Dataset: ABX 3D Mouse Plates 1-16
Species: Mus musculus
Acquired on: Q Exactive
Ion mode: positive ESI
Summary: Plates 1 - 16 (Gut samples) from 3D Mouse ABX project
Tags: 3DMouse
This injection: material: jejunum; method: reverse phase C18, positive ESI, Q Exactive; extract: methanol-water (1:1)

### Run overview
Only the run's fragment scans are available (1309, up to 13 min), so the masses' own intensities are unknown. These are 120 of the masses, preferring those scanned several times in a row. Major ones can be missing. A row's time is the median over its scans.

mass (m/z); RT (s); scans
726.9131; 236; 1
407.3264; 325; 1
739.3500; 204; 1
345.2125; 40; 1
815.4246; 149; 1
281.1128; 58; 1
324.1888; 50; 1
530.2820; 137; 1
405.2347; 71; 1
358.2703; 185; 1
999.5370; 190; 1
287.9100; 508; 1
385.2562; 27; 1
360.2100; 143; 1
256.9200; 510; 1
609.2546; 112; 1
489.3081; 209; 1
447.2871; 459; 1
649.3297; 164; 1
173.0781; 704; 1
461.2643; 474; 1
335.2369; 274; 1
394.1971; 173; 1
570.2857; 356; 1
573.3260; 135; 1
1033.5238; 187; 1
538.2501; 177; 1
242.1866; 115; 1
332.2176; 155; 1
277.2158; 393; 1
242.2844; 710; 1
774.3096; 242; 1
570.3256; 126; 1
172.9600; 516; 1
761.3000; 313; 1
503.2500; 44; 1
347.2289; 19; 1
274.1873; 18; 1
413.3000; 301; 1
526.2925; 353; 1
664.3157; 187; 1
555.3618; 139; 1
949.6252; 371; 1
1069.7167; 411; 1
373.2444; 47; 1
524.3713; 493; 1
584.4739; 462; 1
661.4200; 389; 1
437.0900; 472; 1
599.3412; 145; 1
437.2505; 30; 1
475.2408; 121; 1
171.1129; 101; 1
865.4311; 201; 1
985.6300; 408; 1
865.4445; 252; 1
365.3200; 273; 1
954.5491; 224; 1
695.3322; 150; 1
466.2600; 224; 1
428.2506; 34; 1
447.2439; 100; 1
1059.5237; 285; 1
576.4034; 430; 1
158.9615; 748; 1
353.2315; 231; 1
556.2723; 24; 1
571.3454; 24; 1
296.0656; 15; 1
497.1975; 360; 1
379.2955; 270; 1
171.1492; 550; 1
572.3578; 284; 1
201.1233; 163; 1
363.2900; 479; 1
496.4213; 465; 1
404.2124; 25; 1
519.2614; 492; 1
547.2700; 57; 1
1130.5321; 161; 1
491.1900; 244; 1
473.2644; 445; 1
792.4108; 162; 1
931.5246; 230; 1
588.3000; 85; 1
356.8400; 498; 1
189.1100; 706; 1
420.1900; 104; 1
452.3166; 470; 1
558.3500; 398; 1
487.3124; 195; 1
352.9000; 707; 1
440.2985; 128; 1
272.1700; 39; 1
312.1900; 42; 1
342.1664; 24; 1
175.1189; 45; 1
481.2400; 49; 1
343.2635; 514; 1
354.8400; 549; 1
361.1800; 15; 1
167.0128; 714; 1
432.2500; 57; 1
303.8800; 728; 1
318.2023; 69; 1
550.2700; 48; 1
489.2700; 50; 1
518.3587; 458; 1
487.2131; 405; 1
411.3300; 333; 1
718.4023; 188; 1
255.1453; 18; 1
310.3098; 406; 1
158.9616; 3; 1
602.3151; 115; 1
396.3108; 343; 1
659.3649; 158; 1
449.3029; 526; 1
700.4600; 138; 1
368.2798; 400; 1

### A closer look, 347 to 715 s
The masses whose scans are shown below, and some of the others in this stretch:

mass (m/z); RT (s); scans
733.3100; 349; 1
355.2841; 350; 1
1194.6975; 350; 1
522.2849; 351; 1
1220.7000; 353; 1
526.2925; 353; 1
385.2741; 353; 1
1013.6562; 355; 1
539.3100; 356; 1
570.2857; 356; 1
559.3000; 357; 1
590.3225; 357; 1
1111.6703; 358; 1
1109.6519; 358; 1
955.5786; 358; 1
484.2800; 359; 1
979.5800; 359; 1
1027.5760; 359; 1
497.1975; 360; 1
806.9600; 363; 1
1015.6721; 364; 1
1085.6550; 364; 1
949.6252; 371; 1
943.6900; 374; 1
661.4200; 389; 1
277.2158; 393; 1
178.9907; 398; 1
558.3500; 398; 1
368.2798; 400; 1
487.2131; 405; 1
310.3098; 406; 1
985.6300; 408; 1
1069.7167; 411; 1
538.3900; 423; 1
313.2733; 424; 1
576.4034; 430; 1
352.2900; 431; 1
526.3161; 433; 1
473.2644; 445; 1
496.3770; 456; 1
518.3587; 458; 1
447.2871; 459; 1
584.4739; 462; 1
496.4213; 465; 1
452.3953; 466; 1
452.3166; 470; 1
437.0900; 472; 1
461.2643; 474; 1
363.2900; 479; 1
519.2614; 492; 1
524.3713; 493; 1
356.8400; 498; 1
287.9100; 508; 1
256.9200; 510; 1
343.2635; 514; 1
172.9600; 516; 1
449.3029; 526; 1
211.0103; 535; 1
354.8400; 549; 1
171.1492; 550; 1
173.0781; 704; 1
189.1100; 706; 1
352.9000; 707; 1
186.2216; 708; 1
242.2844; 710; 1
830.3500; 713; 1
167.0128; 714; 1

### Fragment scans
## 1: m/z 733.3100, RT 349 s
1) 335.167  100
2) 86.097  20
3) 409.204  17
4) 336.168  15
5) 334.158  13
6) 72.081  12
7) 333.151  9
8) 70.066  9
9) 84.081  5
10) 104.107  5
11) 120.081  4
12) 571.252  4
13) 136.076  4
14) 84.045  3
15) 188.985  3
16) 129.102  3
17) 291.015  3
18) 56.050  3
Mass differences fit C12H20O10 to 409.204. Fragments with one fitting formula: 86.097 C5H12N+, 72.081 C4H10N+, 70.066 C4H8N+.

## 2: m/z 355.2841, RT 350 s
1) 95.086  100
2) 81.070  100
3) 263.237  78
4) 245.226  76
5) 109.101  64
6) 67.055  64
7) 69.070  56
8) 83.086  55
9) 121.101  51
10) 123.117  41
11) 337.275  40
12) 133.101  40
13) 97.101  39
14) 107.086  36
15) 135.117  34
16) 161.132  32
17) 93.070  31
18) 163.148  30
C21H39O4+; most likely C21H38O4 as [M+H]+. No structure assigned.
Fragment ions: 67.055 = C5H7+; 69.070 = C5H9+; 81.070 = C6H9+; 83.086 = C6H11+; 93.070 = C7H9+; 95.086 = C7H11+; 97.101 = C7H13+; 107.086 = C8H11+; 109.101 = C8H13+; 121.101 = C9H13+; 123.117 = C9H15+; 133.101 = C10H13+; 135.117 = C10H15+; 161.132 = C12H17+; 163.148 = C12H19+; 245.226 = C18H29+; 263.237 = C18H31O+ (C3H8O3 lost); 337.275 = C21H37O3+ (H2O lost)

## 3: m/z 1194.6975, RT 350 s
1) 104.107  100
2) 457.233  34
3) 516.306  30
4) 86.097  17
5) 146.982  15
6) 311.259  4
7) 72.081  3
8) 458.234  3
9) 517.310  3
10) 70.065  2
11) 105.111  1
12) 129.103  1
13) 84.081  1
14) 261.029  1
Fragments with one fitting formula: 104.107 C5H14NO+, 86.097 C5H12N+.

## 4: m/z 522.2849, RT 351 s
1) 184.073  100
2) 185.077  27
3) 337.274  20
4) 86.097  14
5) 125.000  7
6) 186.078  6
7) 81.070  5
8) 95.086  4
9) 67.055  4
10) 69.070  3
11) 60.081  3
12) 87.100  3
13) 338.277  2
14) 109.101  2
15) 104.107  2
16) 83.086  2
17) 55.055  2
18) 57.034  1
Likely the lipid LPS 18:2 (C24H44NO9P, [M+H]+). A better scan would help confirm this.
Fragment ions: 81.070 = C6H9+; 86.097 = C5H12N+; 95.086 = C7H11+; 125.000 = C2H6O4P+; 184.073 = C5H15NO4P+; 337.274 = C21H37O3+

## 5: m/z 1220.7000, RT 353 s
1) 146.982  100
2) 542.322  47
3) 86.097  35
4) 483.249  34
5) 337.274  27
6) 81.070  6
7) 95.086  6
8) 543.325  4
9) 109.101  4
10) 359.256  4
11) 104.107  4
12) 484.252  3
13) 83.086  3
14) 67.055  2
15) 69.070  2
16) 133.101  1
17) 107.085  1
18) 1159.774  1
Fragments with one fitting formula: 95.086 C7H11+, 86.097 C5H12N+, 81.070 C6H9+.

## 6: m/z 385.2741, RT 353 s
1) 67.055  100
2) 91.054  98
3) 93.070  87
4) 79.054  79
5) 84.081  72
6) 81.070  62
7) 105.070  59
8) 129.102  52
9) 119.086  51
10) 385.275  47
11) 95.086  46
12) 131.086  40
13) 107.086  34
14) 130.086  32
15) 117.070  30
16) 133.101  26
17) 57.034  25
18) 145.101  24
Fragments with one fitting formula: 145.101 C11H13+, 133.101 C10H13+, 131.086 C10H11+, 130.086 C6H12NO2+, 119.086 C9H11+, 117.070 C9H9+, 107.086 C8H11+, 105.070 C8H9+, 95.086 C7H11+, 93.070 C7H9+, 91.054 C7H7+, 84.081 C5H10N+, 81.070 C6H9+, 79.054 C6H7+, 67.055 C5H7+, 57.034 C3H5O+.

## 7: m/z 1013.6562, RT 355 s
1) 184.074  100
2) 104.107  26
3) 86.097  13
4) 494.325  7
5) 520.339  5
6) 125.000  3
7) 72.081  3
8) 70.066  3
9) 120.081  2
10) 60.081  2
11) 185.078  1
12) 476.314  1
Tentatively the lipid LPC 16:0 (C24H50NO7P, [2M+Na]+). This ion alone may not settle the call.
Fragment ions: 86.097 = C5H12N+; 104.107 = C5H14NO+

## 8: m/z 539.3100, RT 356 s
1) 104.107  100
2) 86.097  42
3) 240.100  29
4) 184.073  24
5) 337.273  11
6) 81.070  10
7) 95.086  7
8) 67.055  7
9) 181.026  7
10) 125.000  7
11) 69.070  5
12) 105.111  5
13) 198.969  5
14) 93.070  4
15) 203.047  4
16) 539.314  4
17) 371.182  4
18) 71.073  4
Appears at about the same time as scan 4, and the two masses fit one molecule, C24H44NO9P, as [M+H]+ there and [M+NH4]+ here. From this scan alone: Fragments with one fitting formula: 104.107 C5H14NO+, 95.086 C7H11+, 86.097 C5H12N+, 81.070 C6H9+, 69.070 C5H9+, 67.055 C5H7+.

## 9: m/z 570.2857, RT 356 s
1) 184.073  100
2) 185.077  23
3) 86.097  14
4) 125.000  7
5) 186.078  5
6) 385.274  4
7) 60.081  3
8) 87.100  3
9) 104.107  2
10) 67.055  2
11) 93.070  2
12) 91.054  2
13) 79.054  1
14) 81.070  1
Tentatively the lipid LPS 22:6 (C28H44NO9P, [M+H]+). A better scan would help confirm this.
Fragment ions: 86.097 = C5H12N+; 125.000 = C2H6O4P+; 184.073 = C5H15NO4P+; 385.274 = C25H37O3+

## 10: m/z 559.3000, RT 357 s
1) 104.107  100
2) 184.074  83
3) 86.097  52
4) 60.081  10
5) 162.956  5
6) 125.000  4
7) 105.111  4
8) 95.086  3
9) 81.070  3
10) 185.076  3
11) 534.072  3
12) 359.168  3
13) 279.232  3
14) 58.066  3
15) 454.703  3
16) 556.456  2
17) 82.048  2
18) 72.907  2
Formula candidates: C30H43N2O8+, score 0.08. Fragments with one fitting formula: 104.107 C5H14NO+, 86.097 C5H12N+, 60.081 C3H10N+.

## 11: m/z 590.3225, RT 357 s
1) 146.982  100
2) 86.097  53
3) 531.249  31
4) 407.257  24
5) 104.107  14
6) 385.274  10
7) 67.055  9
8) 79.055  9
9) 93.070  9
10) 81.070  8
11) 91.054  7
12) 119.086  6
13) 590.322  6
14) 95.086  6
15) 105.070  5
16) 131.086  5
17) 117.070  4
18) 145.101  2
Tentatively the lipid LPC 22:6 (C30H50NO7P, [M+Na]+).
Fragment ions: 67.055 = C5H7+; 79.055 = C6H7+; 81.070 = C6H9+; 86.097 = C5H12N+; 91.054 = C7H7+; 93.070 = C7H9+; 95.086 = C7H11+; 104.107 = C5H14NO+; 105.070 = C8H9+; 117.070 = C9H9+; 119.086 = C9H11+; 131.086 = C10H11+; 146.982 = C2H5NaO4P+; 385.274 = C25H37O3+; 531.249 = C27H41NaO7P+ (C3H9N lost); 590.322 = C30H50NNaO7P+ precursor

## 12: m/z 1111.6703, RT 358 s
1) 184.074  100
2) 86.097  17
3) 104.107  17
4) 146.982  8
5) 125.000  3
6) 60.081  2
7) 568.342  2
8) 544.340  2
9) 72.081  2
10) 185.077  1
Fragments with one fitting formula: 104.107 C5H14NO+, 86.097 C5H12N+.

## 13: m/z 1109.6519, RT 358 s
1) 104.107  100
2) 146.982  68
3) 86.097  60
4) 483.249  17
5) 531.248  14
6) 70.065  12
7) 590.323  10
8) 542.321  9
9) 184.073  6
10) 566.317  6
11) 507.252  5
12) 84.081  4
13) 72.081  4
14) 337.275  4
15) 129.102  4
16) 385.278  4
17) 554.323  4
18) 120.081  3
Best ion formula, uncertain: C56H100N2NaO14P2+.
Fragment ions: 70.065 = C4H8N+; 84.081 = C5H10N+; 86.097 = C5H12N+; 104.107 = C5H14NO+; 146.982 = C2H5NaO4P+

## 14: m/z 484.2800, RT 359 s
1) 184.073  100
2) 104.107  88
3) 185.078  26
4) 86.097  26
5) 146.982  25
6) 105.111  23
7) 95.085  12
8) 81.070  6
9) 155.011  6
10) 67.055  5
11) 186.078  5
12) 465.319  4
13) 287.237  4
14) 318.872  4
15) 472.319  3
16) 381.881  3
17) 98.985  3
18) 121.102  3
Best ion formula, uncertain: C23H44NNaO6P+. Likely class: Glycerophospholipids. A better scan would help confirm this.
Fragment ions: 67.055 = C5H7+; 81.070 = C6H9+; 86.097 = C5H12N+; 95.085 = C7H11+; 104.107 = C5H14NO+; 146.982 = C2H5NaO4P+

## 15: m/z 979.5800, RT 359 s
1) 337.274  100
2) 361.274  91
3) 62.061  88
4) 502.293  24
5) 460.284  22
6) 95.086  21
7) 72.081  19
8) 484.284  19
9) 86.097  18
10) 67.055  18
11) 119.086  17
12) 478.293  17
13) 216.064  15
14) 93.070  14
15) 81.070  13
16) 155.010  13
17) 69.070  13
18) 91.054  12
Fragments with one fitting formula: 119.086 C9H11+, 95.086 C7H11+, 93.070 C7H9+, 91.054 C7H7+, 86.097 C5H12N+, 81.070 C6H9+, 72.081 C4H10N+, 69.070 C5H9+, 67.055 C5H7+, 62.061 C2H8NO+.

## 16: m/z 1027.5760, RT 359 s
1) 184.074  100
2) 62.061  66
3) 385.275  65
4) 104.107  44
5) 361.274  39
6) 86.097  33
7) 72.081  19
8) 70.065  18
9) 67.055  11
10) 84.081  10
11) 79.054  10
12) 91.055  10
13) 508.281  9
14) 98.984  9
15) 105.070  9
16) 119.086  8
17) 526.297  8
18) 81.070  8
Fragments with one fitting formula: 119.086 C9H11+, 105.070 C8H9+, 104.107 C5H14NO+, 91.055 C7H7+, 86.097 C5H12N+, 84.081 C5H10N+, 81.070 C6H9+, 79.054 C6H7+, 72.081 C4H10N+, 70.065 C4H8N+, 67.055 C5H7+, 62.061 C2H8NO+.

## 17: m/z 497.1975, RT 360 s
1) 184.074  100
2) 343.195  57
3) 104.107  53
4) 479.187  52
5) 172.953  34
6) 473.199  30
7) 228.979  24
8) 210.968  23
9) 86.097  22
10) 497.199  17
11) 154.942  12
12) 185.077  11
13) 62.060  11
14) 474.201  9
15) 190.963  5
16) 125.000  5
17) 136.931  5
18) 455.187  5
Mass differences fit H2O to 479.187. Fragments with one fitting formula: 104.107 C5H14NO+, 86.097 C5H12N+, 62.060 C2H8NO+.

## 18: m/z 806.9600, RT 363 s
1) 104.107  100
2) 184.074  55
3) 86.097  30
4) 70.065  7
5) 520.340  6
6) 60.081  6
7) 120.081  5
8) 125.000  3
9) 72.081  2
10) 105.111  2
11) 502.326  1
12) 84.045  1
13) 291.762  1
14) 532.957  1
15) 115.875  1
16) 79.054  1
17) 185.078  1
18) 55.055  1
Fragments with one fitting formula: 104.107 C5H14NO+, 86.097 C5H12N+, 70.065 C4H8N+, 60.081 C3H10N+.

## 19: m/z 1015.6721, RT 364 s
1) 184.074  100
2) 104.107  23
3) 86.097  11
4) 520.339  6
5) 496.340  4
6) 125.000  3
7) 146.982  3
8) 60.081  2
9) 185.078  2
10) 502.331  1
Tentatively the lipid LPC 17:1 or its isomer PC O-17:1 (C25H50NO7P, [2M+H]+). This ion alone may not settle the call.
Fragment ions: 86.097 = C5H12N+; 104.107 = C5H14NO+; 184.074 = C5H15NO4P+; 496.340 = C24H51NO7P+

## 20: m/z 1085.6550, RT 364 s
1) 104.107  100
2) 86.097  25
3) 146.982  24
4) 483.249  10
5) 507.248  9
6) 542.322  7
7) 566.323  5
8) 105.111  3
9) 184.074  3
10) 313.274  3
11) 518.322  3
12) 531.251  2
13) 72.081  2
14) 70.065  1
Best ion formula, uncertain: C54H100N2NaO14P2+.
Fragment ions: 86.097 = C5H12N+; 104.107 = C5H14NO+; 146.982 = C2H5NaO4P+

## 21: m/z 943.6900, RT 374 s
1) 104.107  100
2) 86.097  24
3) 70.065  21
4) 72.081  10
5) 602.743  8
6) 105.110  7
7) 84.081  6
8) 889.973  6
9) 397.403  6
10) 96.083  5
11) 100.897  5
Best ion formula, uncertain: C55H96N2O8P+.
Fragment ions: 70.065 = C4H8N+; 72.081 = C4H10N+; 84.081 = C5H10N+; 86.097 = C5H12N+; 104.107 = C5H14NO+; 397.403 = C26H53O2+

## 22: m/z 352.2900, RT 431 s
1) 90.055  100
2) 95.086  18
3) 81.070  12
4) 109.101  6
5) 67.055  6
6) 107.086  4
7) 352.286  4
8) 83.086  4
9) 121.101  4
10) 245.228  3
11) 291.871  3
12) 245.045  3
Fragments with one fitting formula: 109.101 C8H13+, 95.086 C7H11+, 90.055 C3H8NO2+, 81.070 C6H9+, 67.055 C5H7+.

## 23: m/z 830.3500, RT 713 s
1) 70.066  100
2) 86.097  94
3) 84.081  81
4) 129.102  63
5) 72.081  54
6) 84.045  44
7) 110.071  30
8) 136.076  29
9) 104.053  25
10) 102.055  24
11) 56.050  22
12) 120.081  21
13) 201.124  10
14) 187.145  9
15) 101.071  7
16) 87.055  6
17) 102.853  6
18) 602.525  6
Fragments with one fitting formula: 136.076 C8H10NO+, 120.081 C8H10N+, 110.071 C5H8N3+, 102.055 C4H8NO2+, 101.071 C4H9N2O+, 87.055 C3H7N2O+, 86.097 C5H12N+, 84.081 C5H10N+, 84.045 C4H6NO+, 72.081 C4H10N+, 70.066 C4H8N+, 56.050 C3H6N+.

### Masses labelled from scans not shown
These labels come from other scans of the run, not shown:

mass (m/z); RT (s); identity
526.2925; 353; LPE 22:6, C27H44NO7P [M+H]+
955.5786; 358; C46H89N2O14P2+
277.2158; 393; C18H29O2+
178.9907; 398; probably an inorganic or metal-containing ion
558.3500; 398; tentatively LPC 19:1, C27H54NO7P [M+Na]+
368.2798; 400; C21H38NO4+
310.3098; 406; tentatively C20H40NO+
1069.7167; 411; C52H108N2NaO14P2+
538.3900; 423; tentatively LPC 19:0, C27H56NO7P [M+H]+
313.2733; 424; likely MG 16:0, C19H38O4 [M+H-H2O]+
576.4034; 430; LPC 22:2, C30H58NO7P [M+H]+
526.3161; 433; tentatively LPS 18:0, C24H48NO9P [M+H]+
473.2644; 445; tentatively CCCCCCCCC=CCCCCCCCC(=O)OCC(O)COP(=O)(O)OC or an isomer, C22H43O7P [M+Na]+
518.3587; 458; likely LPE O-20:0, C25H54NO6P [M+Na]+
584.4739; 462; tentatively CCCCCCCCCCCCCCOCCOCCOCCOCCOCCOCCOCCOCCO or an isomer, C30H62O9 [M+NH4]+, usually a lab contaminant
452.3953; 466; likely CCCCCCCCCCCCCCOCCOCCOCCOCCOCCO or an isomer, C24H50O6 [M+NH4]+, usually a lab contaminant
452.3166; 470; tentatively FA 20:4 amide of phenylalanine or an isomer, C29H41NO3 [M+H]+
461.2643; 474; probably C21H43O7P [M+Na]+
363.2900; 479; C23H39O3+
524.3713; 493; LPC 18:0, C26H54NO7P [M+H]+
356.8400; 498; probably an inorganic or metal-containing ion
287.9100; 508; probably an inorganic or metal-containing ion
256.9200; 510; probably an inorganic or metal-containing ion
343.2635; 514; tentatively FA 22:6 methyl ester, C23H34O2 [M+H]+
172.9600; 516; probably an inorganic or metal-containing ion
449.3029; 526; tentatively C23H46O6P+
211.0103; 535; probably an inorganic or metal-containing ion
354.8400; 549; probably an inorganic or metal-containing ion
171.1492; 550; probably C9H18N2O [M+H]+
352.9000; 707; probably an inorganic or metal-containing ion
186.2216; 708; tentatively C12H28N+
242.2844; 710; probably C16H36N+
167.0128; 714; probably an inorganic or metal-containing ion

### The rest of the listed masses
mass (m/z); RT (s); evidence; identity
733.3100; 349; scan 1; unassigned
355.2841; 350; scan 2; probably C21H38O4 [M+H]+
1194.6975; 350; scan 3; unassigned
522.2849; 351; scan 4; likely LPS 18:2, C24H44NO9P [M+H]+
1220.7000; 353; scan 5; unassigned
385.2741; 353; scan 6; unassigned
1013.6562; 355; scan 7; tentatively LPC 16:0, C24H50NO7P [2M+Na]+
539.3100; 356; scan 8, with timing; probably [M+NH4]+ of the molecule that gives 522.2849 (likely LPS 18:2)
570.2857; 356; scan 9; tentatively LPS 22:6, C28H44NO9P [M+H]+
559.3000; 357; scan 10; unassigned
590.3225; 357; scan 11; tentatively LPC 22:6, C30H50NO7P [M+Na]+
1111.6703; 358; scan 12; unassigned
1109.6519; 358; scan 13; tentatively C56H100N2NaO14P2+
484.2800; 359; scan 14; tentatively C23H44NNaO6P+
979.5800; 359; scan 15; unassigned
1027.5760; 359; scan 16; unassigned
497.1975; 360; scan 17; unassigned
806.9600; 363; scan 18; unassigned
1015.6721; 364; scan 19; tentatively LPC 17:1 or its isomer PC O-17:1, C25H50NO7P [2M+H]+
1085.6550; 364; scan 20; tentatively C54H100N2NaO14P2+
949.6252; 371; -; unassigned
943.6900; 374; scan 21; tentatively C55H96N2O8P+
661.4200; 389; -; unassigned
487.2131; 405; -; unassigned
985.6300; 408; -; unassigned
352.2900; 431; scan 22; unassigned
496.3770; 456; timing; probably [M+H]+ of the molecule that gives 518.3587 (likely LPE O-20:0)
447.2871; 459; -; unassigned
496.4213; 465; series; likely a PEG-type polymer or detergent, in a series with steps of C2H4O
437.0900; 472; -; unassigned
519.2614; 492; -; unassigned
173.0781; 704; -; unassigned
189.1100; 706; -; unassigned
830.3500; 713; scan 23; unassigned

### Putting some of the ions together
- At 351 s, 2 masses probably come from one molecule, likely LPS 18:2 (C24H44NO9P): 522.2849 [M+H]+ and 539.3100 [M+NH4]+.
- At 458 s, 2 masses probably come from one molecule, likely LPE O-20:0 (C25H54NO6P): 518.3587 [M+Na]+ and 496.3770 [M+H]+.